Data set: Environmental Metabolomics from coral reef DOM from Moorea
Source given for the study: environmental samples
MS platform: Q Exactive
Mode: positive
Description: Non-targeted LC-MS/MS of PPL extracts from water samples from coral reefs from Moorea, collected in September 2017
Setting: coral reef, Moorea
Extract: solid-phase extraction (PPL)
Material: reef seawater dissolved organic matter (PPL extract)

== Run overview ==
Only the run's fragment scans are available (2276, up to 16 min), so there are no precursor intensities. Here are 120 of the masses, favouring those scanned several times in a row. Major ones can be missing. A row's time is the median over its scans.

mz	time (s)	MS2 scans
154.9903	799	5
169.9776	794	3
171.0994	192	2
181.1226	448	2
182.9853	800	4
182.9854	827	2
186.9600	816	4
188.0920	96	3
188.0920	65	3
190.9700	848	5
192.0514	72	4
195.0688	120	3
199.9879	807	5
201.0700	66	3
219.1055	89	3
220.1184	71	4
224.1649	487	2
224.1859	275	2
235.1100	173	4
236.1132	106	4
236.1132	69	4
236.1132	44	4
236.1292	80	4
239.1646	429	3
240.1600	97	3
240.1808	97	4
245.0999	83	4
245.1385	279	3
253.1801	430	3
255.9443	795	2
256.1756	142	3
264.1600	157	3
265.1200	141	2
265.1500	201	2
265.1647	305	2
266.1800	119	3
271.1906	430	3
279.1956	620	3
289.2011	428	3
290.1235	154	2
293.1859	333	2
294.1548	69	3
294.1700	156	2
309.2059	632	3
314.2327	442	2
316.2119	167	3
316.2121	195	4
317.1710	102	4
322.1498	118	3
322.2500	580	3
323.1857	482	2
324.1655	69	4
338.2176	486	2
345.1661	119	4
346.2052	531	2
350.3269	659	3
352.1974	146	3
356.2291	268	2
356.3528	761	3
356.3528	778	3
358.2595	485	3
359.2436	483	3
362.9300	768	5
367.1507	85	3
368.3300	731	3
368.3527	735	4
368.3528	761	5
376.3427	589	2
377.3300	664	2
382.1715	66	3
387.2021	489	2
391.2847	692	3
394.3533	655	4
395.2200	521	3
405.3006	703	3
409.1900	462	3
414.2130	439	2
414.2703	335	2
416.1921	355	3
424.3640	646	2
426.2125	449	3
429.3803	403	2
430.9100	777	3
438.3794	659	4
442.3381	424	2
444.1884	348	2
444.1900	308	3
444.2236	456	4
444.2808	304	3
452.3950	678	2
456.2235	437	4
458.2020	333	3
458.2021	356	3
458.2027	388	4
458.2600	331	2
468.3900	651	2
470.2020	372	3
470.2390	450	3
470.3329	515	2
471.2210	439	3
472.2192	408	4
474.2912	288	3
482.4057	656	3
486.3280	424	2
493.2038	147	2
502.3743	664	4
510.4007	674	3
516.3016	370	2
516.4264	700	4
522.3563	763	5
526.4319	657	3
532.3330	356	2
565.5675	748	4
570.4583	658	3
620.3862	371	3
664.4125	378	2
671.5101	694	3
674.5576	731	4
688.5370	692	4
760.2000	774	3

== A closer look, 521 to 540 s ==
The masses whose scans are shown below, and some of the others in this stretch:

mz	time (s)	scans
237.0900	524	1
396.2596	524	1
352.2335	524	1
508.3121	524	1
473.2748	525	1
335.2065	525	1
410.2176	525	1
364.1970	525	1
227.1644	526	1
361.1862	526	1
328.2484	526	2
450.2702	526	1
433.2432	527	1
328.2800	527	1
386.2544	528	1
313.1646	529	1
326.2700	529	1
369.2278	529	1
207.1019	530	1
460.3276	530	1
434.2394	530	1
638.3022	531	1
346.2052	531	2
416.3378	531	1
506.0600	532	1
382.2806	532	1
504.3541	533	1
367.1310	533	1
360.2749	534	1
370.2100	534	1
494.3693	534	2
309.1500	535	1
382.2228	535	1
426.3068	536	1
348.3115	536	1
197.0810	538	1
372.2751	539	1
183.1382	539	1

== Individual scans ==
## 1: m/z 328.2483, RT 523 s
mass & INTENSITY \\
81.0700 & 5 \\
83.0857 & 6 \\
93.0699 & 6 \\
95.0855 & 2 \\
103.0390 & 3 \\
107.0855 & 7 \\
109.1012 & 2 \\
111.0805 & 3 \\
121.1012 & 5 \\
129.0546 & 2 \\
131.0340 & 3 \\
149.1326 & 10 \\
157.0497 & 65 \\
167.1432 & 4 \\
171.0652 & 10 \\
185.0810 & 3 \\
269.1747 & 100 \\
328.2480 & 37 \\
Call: The ion is C18H34NO4+.
Annotated peaks:
81.0700 = C6H9+
83.0857 = C6H11+
93.0699 = C7H9+
107.0855 = C8H11+
121.1012 = C9H13+
149.1326 = C11H17+
157.0497 = C7H9O4+
171.0652 = C8H11O4+
269.1747 = C15H25O4+ (C3H9N lost)
328.2480 = precursor

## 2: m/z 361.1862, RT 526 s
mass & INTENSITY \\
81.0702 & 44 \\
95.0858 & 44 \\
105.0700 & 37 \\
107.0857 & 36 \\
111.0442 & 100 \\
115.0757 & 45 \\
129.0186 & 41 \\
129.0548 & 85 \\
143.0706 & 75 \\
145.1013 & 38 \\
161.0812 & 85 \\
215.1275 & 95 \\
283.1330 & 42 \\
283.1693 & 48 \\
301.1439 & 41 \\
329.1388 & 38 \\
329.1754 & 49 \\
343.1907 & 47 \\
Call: The ion is C17H29O8+. May be an in-source fragment.
Annotated peaks:
81.0702 = C6H9+
95.0858 = C7H11+
105.0700 = C8H9+
107.0857 = C8H11+
111.0442 = C6H7O2+
115.0757 = C6H11O2+
129.0186 = C5H5O4+
129.0548 = C6H9O3+
143.0706 = C7H11O3+
145.1013 = C11H13+
161.0812 = C7H13O4+
215.1275 = C11H19O4+

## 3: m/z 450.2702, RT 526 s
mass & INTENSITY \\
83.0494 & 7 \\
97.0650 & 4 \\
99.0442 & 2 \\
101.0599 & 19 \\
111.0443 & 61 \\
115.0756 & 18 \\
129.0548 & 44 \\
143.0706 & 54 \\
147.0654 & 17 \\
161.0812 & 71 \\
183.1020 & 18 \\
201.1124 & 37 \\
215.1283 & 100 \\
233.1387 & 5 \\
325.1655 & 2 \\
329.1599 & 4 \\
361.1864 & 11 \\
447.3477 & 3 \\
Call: Ion C21H40NO9+, likely [M+NH4]+ of C21H36O9; structure open.
Annotated peaks:
83.0494 = C5H7O+
101.0599 = C5H9O2+
111.0443 = C6H7O2+
115.0756 = C6H11O2+
129.0548 = C6H9O3+
143.0706 = C7H11O3+
147.0654 = C6H11O4+
161.0812 = C7H13O4+
183.1020 = C10H15O3+
201.1124 = C10H17O4+
215.1283 = C11H19O4+
233.1387 = C11H21O5+
361.1864 = C17H29O8+ (C4H11NO lost)

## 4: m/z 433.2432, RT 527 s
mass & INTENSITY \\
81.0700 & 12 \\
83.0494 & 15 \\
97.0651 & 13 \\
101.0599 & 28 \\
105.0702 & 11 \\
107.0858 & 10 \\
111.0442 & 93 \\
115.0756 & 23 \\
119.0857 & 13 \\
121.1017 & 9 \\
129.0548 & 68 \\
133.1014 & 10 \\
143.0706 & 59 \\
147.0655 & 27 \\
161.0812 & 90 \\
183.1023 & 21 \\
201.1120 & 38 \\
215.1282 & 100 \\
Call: Appears at about the same time as scan 3, and together they fit one molecule, C21H36O9, as [M+NH4]+ there and [M+H]+ here. The ion is then C21H37O9+.
Annotated peaks:
81.0700 = C6H9+
83.0494 = C5H7O+
97.0651 = C6H9O+
101.0599 = C5H9O2+
105.0702 = C8H9+
107.0858 = C8H11+
111.0442 = C6H7O2+
115.0756 = C6H11O2+
119.0857 = C9H11+
121.1017 = C9H13+
129.0548 = C6H9O3+
133.1014 = C10H13+
143.0706 = C7H11O3+
147.0655 = C6H11O4+
161.0812 = C7H13O4+
183.1023 = C10H15O3+
201.1120 = C10H17O4+
215.1282 = C11H19O4+

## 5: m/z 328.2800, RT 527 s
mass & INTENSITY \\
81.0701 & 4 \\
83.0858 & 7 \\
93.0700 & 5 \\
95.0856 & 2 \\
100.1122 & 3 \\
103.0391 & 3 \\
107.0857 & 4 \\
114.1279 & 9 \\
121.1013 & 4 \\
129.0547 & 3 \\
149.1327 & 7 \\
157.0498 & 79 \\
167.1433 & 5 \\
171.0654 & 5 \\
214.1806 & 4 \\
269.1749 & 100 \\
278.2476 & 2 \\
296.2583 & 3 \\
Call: By mass alone: 114.1279 C7H16N+, 83.0858 C6H11+. Formula: undetermined. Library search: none.

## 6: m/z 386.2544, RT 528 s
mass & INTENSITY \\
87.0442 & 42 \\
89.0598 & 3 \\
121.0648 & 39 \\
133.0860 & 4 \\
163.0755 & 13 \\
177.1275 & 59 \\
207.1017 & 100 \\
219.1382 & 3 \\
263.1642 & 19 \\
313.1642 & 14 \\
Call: [M+NH4]+ of C20H32O6, probably Cc1cc(CCC(=O)OCCOCCOCCO)cc(C(C)(C)C)c1O. Likely class: Benzene and substituted derivatives.
Annotated peaks:
87.0442 = C4H7O2+
121.0648 = C8H9O+
163.0755 = C10H11O2+
177.1275 = C12H17O+ (piece *Cc1cc(C)c(O)c(C(C)(C)C)c1)
207.1017 = C12H15O3+
313.1642 = C16H25O6+ (piece *c1cc(CCC(=O)OCCOCCOCCO)cc(C)c1O)
Ranked candidates for C20H32O6 [M+NH4]+:
Cc1cc(CCC(=O)OCCOCCOCCO)cc(C(C)(C)C)c1O 80%
other 20%

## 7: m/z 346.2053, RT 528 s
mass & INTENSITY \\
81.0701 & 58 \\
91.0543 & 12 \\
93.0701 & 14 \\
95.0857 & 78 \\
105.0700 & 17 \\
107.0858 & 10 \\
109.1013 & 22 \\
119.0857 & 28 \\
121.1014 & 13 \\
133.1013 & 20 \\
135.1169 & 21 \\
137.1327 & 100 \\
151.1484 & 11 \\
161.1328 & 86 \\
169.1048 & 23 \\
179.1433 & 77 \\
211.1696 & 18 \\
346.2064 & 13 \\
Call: Tentative composition C17H32NO4S+.
Annotated peaks:
81.0701 = C6H9+
91.0543 = C7H7+
93.0701 = C7H9+
95.0857 = C7H11+
105.0700 = C8H9+
107.0858 = C8H11+
109.1013 = C8H13+
119.0857 = C9H11+
121.1014 = C9H13+
133.1013 = C10H13+
135.1169 = C10H15+
137.1327 = C10H17+
151.1484 = C11H19+
161.1328 = C12H17+
169.1048 = C10H17S+
179.1433 = C12H19O+
211.1696 = C13H23O2+
346.2064 = precursor

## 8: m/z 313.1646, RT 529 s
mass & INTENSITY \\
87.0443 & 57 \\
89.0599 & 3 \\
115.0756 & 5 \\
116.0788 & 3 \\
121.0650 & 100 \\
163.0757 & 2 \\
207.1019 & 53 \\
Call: Ion C16H25O6+, likely [M+H]+ of C16H24O6; structure open.
Annotated peaks:
87.0443 = C4H7O2+
115.0756 = C6H11O2+
121.0650 = C8H9O+
207.1019 = C12H15O3+
Ranked candidates for C16H24O6 [M+H]+:
COc1ccc(CCC(=O)OCCOCCOCCO)cc1 (in silico) 16%
other 84%

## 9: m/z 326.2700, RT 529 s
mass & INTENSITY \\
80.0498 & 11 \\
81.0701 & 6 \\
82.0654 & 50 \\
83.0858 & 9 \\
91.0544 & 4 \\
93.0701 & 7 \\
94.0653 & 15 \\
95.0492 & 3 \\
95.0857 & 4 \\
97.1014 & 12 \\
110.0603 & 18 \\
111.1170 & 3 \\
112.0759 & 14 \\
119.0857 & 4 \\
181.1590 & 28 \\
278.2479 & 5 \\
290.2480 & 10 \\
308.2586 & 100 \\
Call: The ion is C19H36NO3+.
Annotated peaks:
80.0498 = C5H6N+
81.0701 = C6H9+
82.0654 = C5H8N+
83.0858 = C6H11+
91.0544 = C7H7+
93.0701 = C7H9+
94.0653 = C6H8N+
95.0857 = C7H11+
97.1014 = C7H13+
110.0603 = C6H8NO+
112.0759 = C6H10NO+
181.1590 = C12H21O+
278.2479 = C18H32NO+ (CH4O2 lost)
290.2480 = C19H32NO+ (2 H2O lost)
308.2586 = C19H34NO2+ (H2O lost)

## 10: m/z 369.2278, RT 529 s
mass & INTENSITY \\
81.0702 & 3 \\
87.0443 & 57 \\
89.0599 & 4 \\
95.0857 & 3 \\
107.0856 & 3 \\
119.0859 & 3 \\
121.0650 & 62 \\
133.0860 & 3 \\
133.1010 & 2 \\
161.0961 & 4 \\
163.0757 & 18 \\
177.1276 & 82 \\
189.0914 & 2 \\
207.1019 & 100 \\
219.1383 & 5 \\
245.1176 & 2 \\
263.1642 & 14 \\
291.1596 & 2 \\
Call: Appears at about the same time as scan 6, and together they fit one molecule, C20H32O6, as [M+NH4]+ there and [M+H]+ here. [M+H]+ of C20H32O6, probably Cc1cc(CCC(=O)OCCOCCOCCO)cc(C(C)(C)C)c1O. Likely class: Benzene and substituted derivatives.
Annotated peaks:
87.0443 = C4H7O2+
89.0599 = C4H9O2+ (piece *CCOCCO)
121.0650 = C8H9O+
161.0961 = C11H13O+
163.0757 = C10H11O2+
177.1276 = C12H17O+ (piece *Cc1cc(C)c(O)c(C(C)(C)C)c1)
207.1019 = C12H15O3+
219.1383 = C14H19O2+ (piece *C(=O)CCc1cc(C)c(O)c(C(C)(C)C)c1)
263.1642 = C16H23O3+ (piece *CCOC(=O)CCc1cc(C)c(O)c(C(C)(C)C)c1)
Ranked candidates for C20H32O6 [M+H]+:
Cc1cc(CCC(=O)OCCOCCOCCO)cc(C(C)(C)C)c1O 71%
other 29%

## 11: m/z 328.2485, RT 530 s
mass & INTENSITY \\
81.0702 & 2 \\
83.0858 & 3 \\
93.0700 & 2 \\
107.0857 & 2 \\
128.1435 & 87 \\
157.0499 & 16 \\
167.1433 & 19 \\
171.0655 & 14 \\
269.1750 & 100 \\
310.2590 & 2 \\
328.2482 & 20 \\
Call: The ion is C18H34NO4+.
Annotated peaks:
128.1435 = C8H18N+
157.0499 = C7H9O4+
167.1433 = C11H19O+
171.0655 = C8H11O4+
269.1750 = C15H25O4+ (C3H9N lost)
328.2482 = precursor

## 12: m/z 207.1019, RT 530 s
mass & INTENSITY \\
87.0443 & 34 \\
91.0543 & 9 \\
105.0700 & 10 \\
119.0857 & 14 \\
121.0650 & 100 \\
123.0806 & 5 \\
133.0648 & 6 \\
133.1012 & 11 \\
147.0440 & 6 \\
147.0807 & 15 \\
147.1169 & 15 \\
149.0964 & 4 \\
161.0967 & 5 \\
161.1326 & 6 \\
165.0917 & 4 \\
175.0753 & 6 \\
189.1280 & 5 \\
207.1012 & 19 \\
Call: The ion is C12H15O3+.
Annotated peaks:
87.0443 = C4H7O2+
91.0543 = C7H7+
105.0700 = C8H9+
119.0857 = C9H11+ (C3H4O3 lost)
121.0650 = C8H9O+ (C4H6O2 lost)
123.0806 = C8H11O+ (C4H4O2 lost)
133.0648 = C9H9O+ (C3H6O2 lost)
133.1012 = C10H13+ (C2H2O3 lost)
147.0440 = C9H7O2+ (C3H8O lost)
147.0807 = C10H11O+ (C2H4O2 lost)
149.0964 = C10H13O+ (C2H2O2 lost)
161.0967 = C11H13O+ (CH2O2 lost)
165.0917 = C10H13O2+ (C2H2O lost)
175.0753 = C11H11O2+ (CH4O lost)
207.1012 = precursor

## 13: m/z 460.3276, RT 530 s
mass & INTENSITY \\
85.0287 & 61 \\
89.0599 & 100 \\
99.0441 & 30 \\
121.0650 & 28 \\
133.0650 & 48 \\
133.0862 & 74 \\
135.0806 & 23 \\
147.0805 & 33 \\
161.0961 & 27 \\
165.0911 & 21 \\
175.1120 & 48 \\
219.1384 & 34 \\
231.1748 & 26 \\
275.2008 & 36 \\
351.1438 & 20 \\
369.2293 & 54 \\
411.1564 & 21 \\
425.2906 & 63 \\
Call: Ion C24H46NO7+, likely [M+NH4]+ of C24H42O7; structure open.
Annotated peaks:
85.0287 = C4H5O2+
99.0441 = C5H7O2+
121.0650 = C8H9O+
133.0650 = C9H9O+
135.0806 = C9H11O+
147.0805 = C10H11O+
161.0961 = C11H13O+
165.0911 = C10H13O2+
175.1120 = C12H15O+
219.1384 = C14H19O2+
231.1748 = C16H23O+
425.2906 = C24H41O6+ (H2O + NH3 lost)

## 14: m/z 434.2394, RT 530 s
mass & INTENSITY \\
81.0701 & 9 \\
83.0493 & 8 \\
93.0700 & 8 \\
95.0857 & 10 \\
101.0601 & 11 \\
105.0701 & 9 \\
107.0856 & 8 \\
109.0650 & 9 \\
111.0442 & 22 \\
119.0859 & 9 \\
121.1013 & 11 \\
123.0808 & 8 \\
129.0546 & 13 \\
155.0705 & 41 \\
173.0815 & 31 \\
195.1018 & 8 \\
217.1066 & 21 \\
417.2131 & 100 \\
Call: Ion C20H36NO9+, likely [M+NH4]+ of C20H32O9; structure open. A better scan would help confirm this.
Annotated peaks:
81.0701 = C6H9+
83.0493 = C5H7O+
93.0700 = C7H9+
95.0857 = C7H11+
101.0601 = C5H9O2+
105.0701 = C8H9+
107.0856 = C8H11+
109.0650 = C7H9O+
111.0442 = C6H7O2+
119.0859 = C9H11+
121.1013 = C9H13+
123.0808 = C8H11O+
129.0546 = C6H9O3+
155.0705 = C8H11O3+
173.0815 = C8H13O4+
195.1018 = C11H15O3+
217.1066 = C10H17O5+
417.2131 = C20H33O9+ (NH3 lost)
Ranked candidates for C20H32O9 [M+NH4]+:
O=C1CCCCC(=O)OCCOCCOC(=O)CCCCC(=O)OCCCCO1 (in silico) 13%
other 87%

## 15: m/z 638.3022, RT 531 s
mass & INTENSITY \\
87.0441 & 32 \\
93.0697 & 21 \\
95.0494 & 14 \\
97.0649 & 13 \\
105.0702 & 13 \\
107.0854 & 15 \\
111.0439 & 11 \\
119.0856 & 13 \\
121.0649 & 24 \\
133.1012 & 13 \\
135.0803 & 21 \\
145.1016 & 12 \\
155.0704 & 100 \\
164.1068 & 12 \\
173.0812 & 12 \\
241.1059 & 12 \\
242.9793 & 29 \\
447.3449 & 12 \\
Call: Tentative composition C28H48NO15+.
Annotated peaks:
87.0441 = C4H7O2+
93.0697 = C7H9+
95.0494 = C6H7O+
97.0649 = C6H9O+
105.0702 = C8H9+
107.0854 = C8H11+
111.0439 = C6H7O2+
119.0856 = C9H11+
121.0649 = C8H9O+
133.1012 = C10H13+
135.0803 = C9H11O+
145.1016 = C11H13+
155.0704 = C8H11O3+
164.1068 = C10H14NO+
173.0812 = C8H13O4+

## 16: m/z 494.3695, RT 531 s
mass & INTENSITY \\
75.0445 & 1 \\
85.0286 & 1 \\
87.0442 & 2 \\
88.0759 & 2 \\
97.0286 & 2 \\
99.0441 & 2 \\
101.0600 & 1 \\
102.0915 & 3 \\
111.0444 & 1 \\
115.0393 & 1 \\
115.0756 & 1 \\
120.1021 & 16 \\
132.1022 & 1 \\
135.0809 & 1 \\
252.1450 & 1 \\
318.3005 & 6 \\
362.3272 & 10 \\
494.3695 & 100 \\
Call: Precursor ion composition C25H52NO8+; no structure assigned.
Annotated peaks:
75.0445 = C3H7O2+
85.0286 = C4H5O2+
87.0442 = C4H7O2+
97.0286 = C5H5O2+
99.0441 = C5H7O2+
101.0600 = C5H9O2+
111.0444 = C6H7O2+
115.0393 = C5H7O3+
115.0756 = C6H11O2+
252.1450 = C10H22NO6+
318.3005 = C18H40NO3+
362.3272 = C20H44NO4+
494.3695 = precursor

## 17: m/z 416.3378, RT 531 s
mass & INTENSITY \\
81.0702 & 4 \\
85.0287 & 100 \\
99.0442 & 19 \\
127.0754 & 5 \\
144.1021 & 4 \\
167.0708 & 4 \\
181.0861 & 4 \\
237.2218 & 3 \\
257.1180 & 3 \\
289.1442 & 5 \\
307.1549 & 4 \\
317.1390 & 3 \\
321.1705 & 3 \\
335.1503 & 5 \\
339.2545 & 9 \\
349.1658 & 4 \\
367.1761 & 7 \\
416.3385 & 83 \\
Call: Lipid: CAR 16:0;O (C23H45NO5, [M+H]+). Only the carbons, unsaturation and extra oxygens of the chain are known.
Annotated peaks:
81.0702 = C6H9+
85.0287 = C4H5O2+
99.0442 = C5H7O2+
127.0754 = C7H11O2+
339.2545 = C20H35O4+
416.3385 = precursor

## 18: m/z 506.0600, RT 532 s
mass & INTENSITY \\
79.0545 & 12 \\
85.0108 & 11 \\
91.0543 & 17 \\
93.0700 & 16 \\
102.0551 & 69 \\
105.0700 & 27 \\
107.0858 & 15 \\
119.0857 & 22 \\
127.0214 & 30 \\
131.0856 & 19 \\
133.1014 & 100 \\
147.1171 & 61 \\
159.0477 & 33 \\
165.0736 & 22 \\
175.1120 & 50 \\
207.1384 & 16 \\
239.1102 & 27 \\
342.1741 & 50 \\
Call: By mass alone: 147.1171 C11H15+, 133.1014 C10H13+, 131.0856 C10H11+, 119.0857 C9H11+, 107.0858 C8H11+, 105.0700 C8H9+, 102.0551 C4H8NO2+, 93.0700 C7H9+, 91.0543 C7H7+, 79.0545 C6H7+. Formula candidates: C18H20NO14S+ 0.18. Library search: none.

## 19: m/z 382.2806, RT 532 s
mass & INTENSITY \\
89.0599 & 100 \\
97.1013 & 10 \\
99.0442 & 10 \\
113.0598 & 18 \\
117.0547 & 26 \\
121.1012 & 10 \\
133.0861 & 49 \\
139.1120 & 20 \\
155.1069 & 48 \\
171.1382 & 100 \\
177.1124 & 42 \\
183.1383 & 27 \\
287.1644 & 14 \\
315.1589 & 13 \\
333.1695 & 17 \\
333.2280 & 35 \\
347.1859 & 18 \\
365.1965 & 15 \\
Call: Ion C18H40NO7+, likely [M+NH4]+ of C18H36O7; structure open.
Annotated peaks:
89.0599 = C4H9O2+
97.1013 = C7H13+
99.0442 = C5H7O2+
113.0598 = C6H9O2+
117.0547 = C5H9O3+
121.1012 = C9H13+
133.0861 = C6H13O3+
139.1120 = C9H15O+
155.1069 = C9H15O2+
171.1382 = C10H19O2+
177.1124 = C8H17O4+
183.1383 = C11H19O2+
333.2280 = C17H33O6+

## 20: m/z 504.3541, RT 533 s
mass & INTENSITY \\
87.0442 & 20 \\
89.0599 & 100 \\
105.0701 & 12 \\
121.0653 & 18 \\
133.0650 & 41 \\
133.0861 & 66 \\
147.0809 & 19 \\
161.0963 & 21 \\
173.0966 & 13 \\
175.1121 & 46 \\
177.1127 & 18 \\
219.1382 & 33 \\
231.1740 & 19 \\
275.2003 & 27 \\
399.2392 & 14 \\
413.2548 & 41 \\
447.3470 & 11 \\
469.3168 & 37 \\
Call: Ion C26H50NO8+, likely [M+NH4]+ of C26H46O8; structure open.
Annotated peaks:
87.0442 = C4H7O2+
89.0599 = C4H9O2+
105.0701 = C8H9+
121.0653 = C8H9O+
133.0650 = C9H9O+
133.0861 = C6H13O3+
147.0809 = C10H11O+
161.0963 = C11H13O+
173.0966 = C12H13O+
175.1121 = C12H15O+
177.1127 = C8H17O4+
219.1382 = C14H19O2+
231.1740 = C16H23O+
275.2003 = C18H27O2+
469.3168 = C26H45O7+ (H2O + NH3 lost)

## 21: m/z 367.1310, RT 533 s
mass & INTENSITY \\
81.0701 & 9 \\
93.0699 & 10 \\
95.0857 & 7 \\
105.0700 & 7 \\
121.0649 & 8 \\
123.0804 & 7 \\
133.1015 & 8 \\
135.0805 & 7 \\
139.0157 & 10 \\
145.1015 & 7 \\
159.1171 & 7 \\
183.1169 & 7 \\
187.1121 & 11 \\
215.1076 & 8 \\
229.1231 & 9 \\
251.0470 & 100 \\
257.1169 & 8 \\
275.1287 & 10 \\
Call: Ion C20H24KO4+, likely [M+K]+ of C20H24O4; structure open. A better scan would help confirm this.
Annotated peaks:
81.0701 = C6H9+
93.0699 = C7H9+
95.0857 = C7H11+
105.0700 = C8H9+
121.0649 = C8H9O+
123.0804 = C8H11O+
133.1015 = C10H13+
135.0805 = C9H11O+
139.0157 = C5H8KO2+
145.1015 = C11H13+
159.1171 = C12H15+
183.1169 = C14H15+
187.1121 = C13H15O+
215.1076 = C14H15O2+
229.1231 = C15H17O2+
251.0470 = C14H12KO2+
257.1169 = C16H17O3+
275.1287 = C16H19O4+ (C4H5K lost)

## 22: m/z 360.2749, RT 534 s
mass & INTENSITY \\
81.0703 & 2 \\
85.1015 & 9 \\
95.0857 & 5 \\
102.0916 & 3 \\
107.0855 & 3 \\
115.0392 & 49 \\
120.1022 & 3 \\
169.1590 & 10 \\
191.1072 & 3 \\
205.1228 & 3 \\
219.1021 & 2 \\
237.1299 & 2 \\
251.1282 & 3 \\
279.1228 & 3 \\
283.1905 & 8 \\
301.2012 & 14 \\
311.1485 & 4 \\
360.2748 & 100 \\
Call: Tentative composition C19H38NO5+.
Annotated peaks:
81.0703 = C6H9+
85.1015 = C6H13+
95.0857 = C7H11+
102.0916 = C5H12NO+
107.0855 = C8H11+
115.0392 = C5H7O3+
120.1022 = C5H14NO2+
169.1590 = C11H21O+
191.1072 = C12H15O2+
283.1905 = C16H27O4+
301.2012 = C16H29O5+ (C3H9N lost)
360.2748 = precursor

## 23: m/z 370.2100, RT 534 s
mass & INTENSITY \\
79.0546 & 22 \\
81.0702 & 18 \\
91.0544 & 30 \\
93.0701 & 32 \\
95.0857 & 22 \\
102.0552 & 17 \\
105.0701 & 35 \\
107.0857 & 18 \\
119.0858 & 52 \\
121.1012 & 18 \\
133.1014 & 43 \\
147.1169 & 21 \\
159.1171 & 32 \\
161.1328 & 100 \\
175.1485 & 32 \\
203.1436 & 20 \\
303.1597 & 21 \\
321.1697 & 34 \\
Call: By mass alone: 161.1328 C12H17+, 159.1171 C12H15+, 147.1169 C11H15+, 133.1014 C10H13+, 121.1012 C9H13+, 119.0858 C9H11+, 107.0857 C8H11+, 105.0701 C8H9+, 102.0552 C4H8NO2+, 95.0857 C7H11+, 93.0701 C7H9+, 91.0544 C7H7+, 81.0702 C6H9+, 79.0546 C6H7+. Formula: undetermined. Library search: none.

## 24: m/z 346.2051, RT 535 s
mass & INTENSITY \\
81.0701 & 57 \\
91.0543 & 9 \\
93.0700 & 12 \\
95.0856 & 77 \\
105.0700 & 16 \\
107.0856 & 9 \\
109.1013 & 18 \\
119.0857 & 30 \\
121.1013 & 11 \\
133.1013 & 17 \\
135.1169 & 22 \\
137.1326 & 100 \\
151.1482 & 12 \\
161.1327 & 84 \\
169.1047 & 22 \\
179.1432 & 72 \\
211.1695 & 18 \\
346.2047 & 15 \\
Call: Tentative composition C17H32NO4S+.
Annotated peaks:
81.0701 = C6H9+
91.0543 = C7H7+
93.0700 = C7H9+
95.0856 = C7H11+
105.0700 = C8H9+
107.0856 = C8H11+
109.1013 = C8H13+
119.0857 = C9H11+
121.1013 = C9H13+
133.1013 = C10H13+
135.1169 = C10H15+
137.1326 = C10H17+
151.1482 = C11H19+
161.1327 = C12H17+
169.1047 = C10H17S+
179.1432 = C12H19O+
211.1695 = C13H23O2+
346.2047 = precursor

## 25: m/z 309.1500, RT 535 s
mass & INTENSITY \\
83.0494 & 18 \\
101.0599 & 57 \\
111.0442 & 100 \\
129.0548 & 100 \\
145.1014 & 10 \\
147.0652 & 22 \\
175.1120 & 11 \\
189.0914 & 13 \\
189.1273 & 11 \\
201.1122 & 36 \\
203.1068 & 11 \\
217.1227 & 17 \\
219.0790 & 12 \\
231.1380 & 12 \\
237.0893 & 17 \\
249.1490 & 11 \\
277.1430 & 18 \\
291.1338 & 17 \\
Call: By mass alone: 145.1014 C11H13+, 129.0548 C6H9O3+, 111.0442 C6H7O2+, 101.0599 C5H9O2+, 83.0494 C5H7O+. Formula: undetermined. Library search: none.

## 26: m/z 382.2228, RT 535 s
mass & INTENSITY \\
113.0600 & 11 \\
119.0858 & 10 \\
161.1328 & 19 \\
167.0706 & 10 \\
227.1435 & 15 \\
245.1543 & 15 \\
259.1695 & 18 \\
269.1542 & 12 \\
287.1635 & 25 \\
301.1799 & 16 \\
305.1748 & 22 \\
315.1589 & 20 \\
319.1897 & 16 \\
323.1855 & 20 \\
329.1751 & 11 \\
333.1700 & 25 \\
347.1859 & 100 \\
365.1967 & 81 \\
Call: Ion C20H32NO6+, likely [M+NH4]+ of C20H28O6; structure open.
Annotated peaks:
113.0600 = C6H9O2+
119.0858 = C9H11+
161.1328 = C12H17+
167.0706 = C9H11O3+
245.1543 = C16H21O2+
259.1695 = C17H23O2+
269.1542 = C18H21O2+
301.1799 = C19H25O3+
305.1748 = C18H25O4+ (C2H7NO2 lost)
315.1589 = C19H23O4+
323.1855 = C18H27O5+ (C2H5NO lost)
329.1751 = C20H25O4+ (2 H2O + NH3 lost)
333.1700 = C19H25O5+
347.1859 = C20H27O5+ (H2O + NH3 lost)
365.1967 = C20H29O6+ (NH3 lost)

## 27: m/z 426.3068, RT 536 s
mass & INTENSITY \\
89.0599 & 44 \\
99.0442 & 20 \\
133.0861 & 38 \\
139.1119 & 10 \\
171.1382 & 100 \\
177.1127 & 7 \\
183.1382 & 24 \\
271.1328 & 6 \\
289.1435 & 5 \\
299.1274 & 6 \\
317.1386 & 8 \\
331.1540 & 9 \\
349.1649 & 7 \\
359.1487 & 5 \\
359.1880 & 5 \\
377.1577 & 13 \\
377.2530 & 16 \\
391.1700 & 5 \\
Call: Ion C20H44NO8+, likely [M+NH4]+ of C20H40O8; structure open.
Annotated peaks:
89.0599 = C4H9O2+
99.0442 = C5H7O2+
133.0861 = C6H13O3+
139.1119 = C9H15O+
171.1382 = C10H19O2+
177.1127 = C8H17O4+
183.1382 = C11H19O2+
377.2530 = C19H37O7+

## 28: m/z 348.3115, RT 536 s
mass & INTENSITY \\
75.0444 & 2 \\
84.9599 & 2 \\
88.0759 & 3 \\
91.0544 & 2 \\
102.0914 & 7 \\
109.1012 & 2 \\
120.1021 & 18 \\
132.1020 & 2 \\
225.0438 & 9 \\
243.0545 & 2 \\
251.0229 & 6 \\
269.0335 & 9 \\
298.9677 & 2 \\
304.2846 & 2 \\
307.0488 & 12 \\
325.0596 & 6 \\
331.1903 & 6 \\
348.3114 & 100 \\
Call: Ion C19H42NO4+, likely [M]+ of C19H42NO4; structure open.

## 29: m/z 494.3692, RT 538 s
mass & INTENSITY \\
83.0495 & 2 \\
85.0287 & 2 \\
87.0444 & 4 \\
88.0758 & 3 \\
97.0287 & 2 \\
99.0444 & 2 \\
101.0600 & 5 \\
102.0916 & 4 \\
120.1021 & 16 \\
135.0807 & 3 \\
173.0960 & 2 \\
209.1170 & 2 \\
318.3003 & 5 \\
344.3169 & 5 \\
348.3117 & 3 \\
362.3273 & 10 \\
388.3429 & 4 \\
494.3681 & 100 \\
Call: Precursor loses C5H8O4 to 362.3273, C6H10O4 to 348.3117. Formula candidates: C25H52NO8+ 0.82. Assuming C25H52NO8+: fragments: 388.3429 C22H46NO4+, 362.3273 C20H44NO4+, 348.3117 C19H42NO4+, 344.3169 C20H42NO3+, 318.3003 C18H40NO3+, 209.1170 C12H17O3+, 173.0960 C12H13O+, 135.0807 C9H11O+, 101.0600 C5H9O2+, 99.0444 C5H7O2+, 97.0287 C5H5O2+, 87.0444 C4H7O2+, 85.0287 C4H5O2+, 83.0495 C5H7O+. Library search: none.

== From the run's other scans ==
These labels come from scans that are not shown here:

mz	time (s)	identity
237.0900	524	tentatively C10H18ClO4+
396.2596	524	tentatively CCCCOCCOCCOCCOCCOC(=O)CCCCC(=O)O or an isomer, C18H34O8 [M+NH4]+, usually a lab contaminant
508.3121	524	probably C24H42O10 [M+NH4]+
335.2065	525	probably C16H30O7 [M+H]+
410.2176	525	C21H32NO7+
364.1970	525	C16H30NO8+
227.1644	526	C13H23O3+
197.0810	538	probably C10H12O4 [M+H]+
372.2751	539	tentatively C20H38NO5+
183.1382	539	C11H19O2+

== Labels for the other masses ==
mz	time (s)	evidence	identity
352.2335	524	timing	probably [M+NH4]+ of the molecule that gives 335.2065 (C16H30O7)
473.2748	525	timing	probably [M+H-H2O]+ of the molecule that gives 508.3121 (C24H42O10)
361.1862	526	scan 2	probably C17H29O8+
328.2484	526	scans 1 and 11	C18H34NO4+
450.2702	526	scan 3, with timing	probably [M+NH4]+ of the molecule that gives 433.2432 (C21H36O9)
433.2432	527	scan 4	probably C21H36O9 [M+H]+
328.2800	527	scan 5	unassigned
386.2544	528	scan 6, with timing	probably [M+NH4]+ of the molecule that gives 369.2278 (likely Cc1cc(CCC(=O)OCCOCCOCCO)cc(C(C)(C)C)c1O), usually a lab contaminant
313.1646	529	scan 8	probably C16H24O6 [M+H]+
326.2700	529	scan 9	C19H36NO3+
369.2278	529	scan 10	likely Cc1cc(CCC(=O)OCCOCCOCCO)cc(C(C)(C)C)c1O, C20H32O6 [M+H]+, usually a lab contaminant
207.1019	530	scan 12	C12H15O3+
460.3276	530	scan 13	probably C24H42O7 [M+NH4]+
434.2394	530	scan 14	probably C20H32O9 [M+NH4]+
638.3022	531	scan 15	tentatively C28H48NO15+
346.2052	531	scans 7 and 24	tentatively C17H32NO4S+
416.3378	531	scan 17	CAR 16:0;O, C23H45NO5 [M+H]+
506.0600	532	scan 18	unassigned
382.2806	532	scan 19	probably C18H36O7 [M+NH4]+, in a PEG-type series, so probably a contaminant
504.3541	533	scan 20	probably C26H46O8 [M+NH4]+
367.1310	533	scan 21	probably C20H24O4 [M+K]+
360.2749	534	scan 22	tentatively C19H38NO5+
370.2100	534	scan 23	unassigned
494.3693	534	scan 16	C25H52NO8+
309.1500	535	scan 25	unassigned
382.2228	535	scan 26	probably C20H28O6 [M+NH4]+
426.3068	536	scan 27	probably C20H40O8 [M+NH4]+, in a PEG-type series, so probably a contaminant
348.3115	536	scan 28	probably C19H42NO4 [M]+

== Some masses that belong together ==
- At 524 s, 2 masses probably come from one molecule, C24H42O10: 508.3121 [M+NH4]+ and 473.2748 [M+H-H2O]+.
- At 525 s, 2 masses probably come from one molecule, C16H30O7: 335.2065 [M+H]+ and 352.2335 [M+NH4]+.
- At 527 s, 2 masses probably come from one molecule, C21H36O9: 433.2432 [M+H]+ and 450.2702 [M+NH4]+.
- At 529 s, 2 masses probably come from one molecule, likely Cc1cc(CCC(=O)OCCOCCOCCO)cc(C(C)(C)C)c1O (C20H32O6), usually a lab contaminant: 369.2278 [M+H]+ and 386.2544 [M+NH4]+.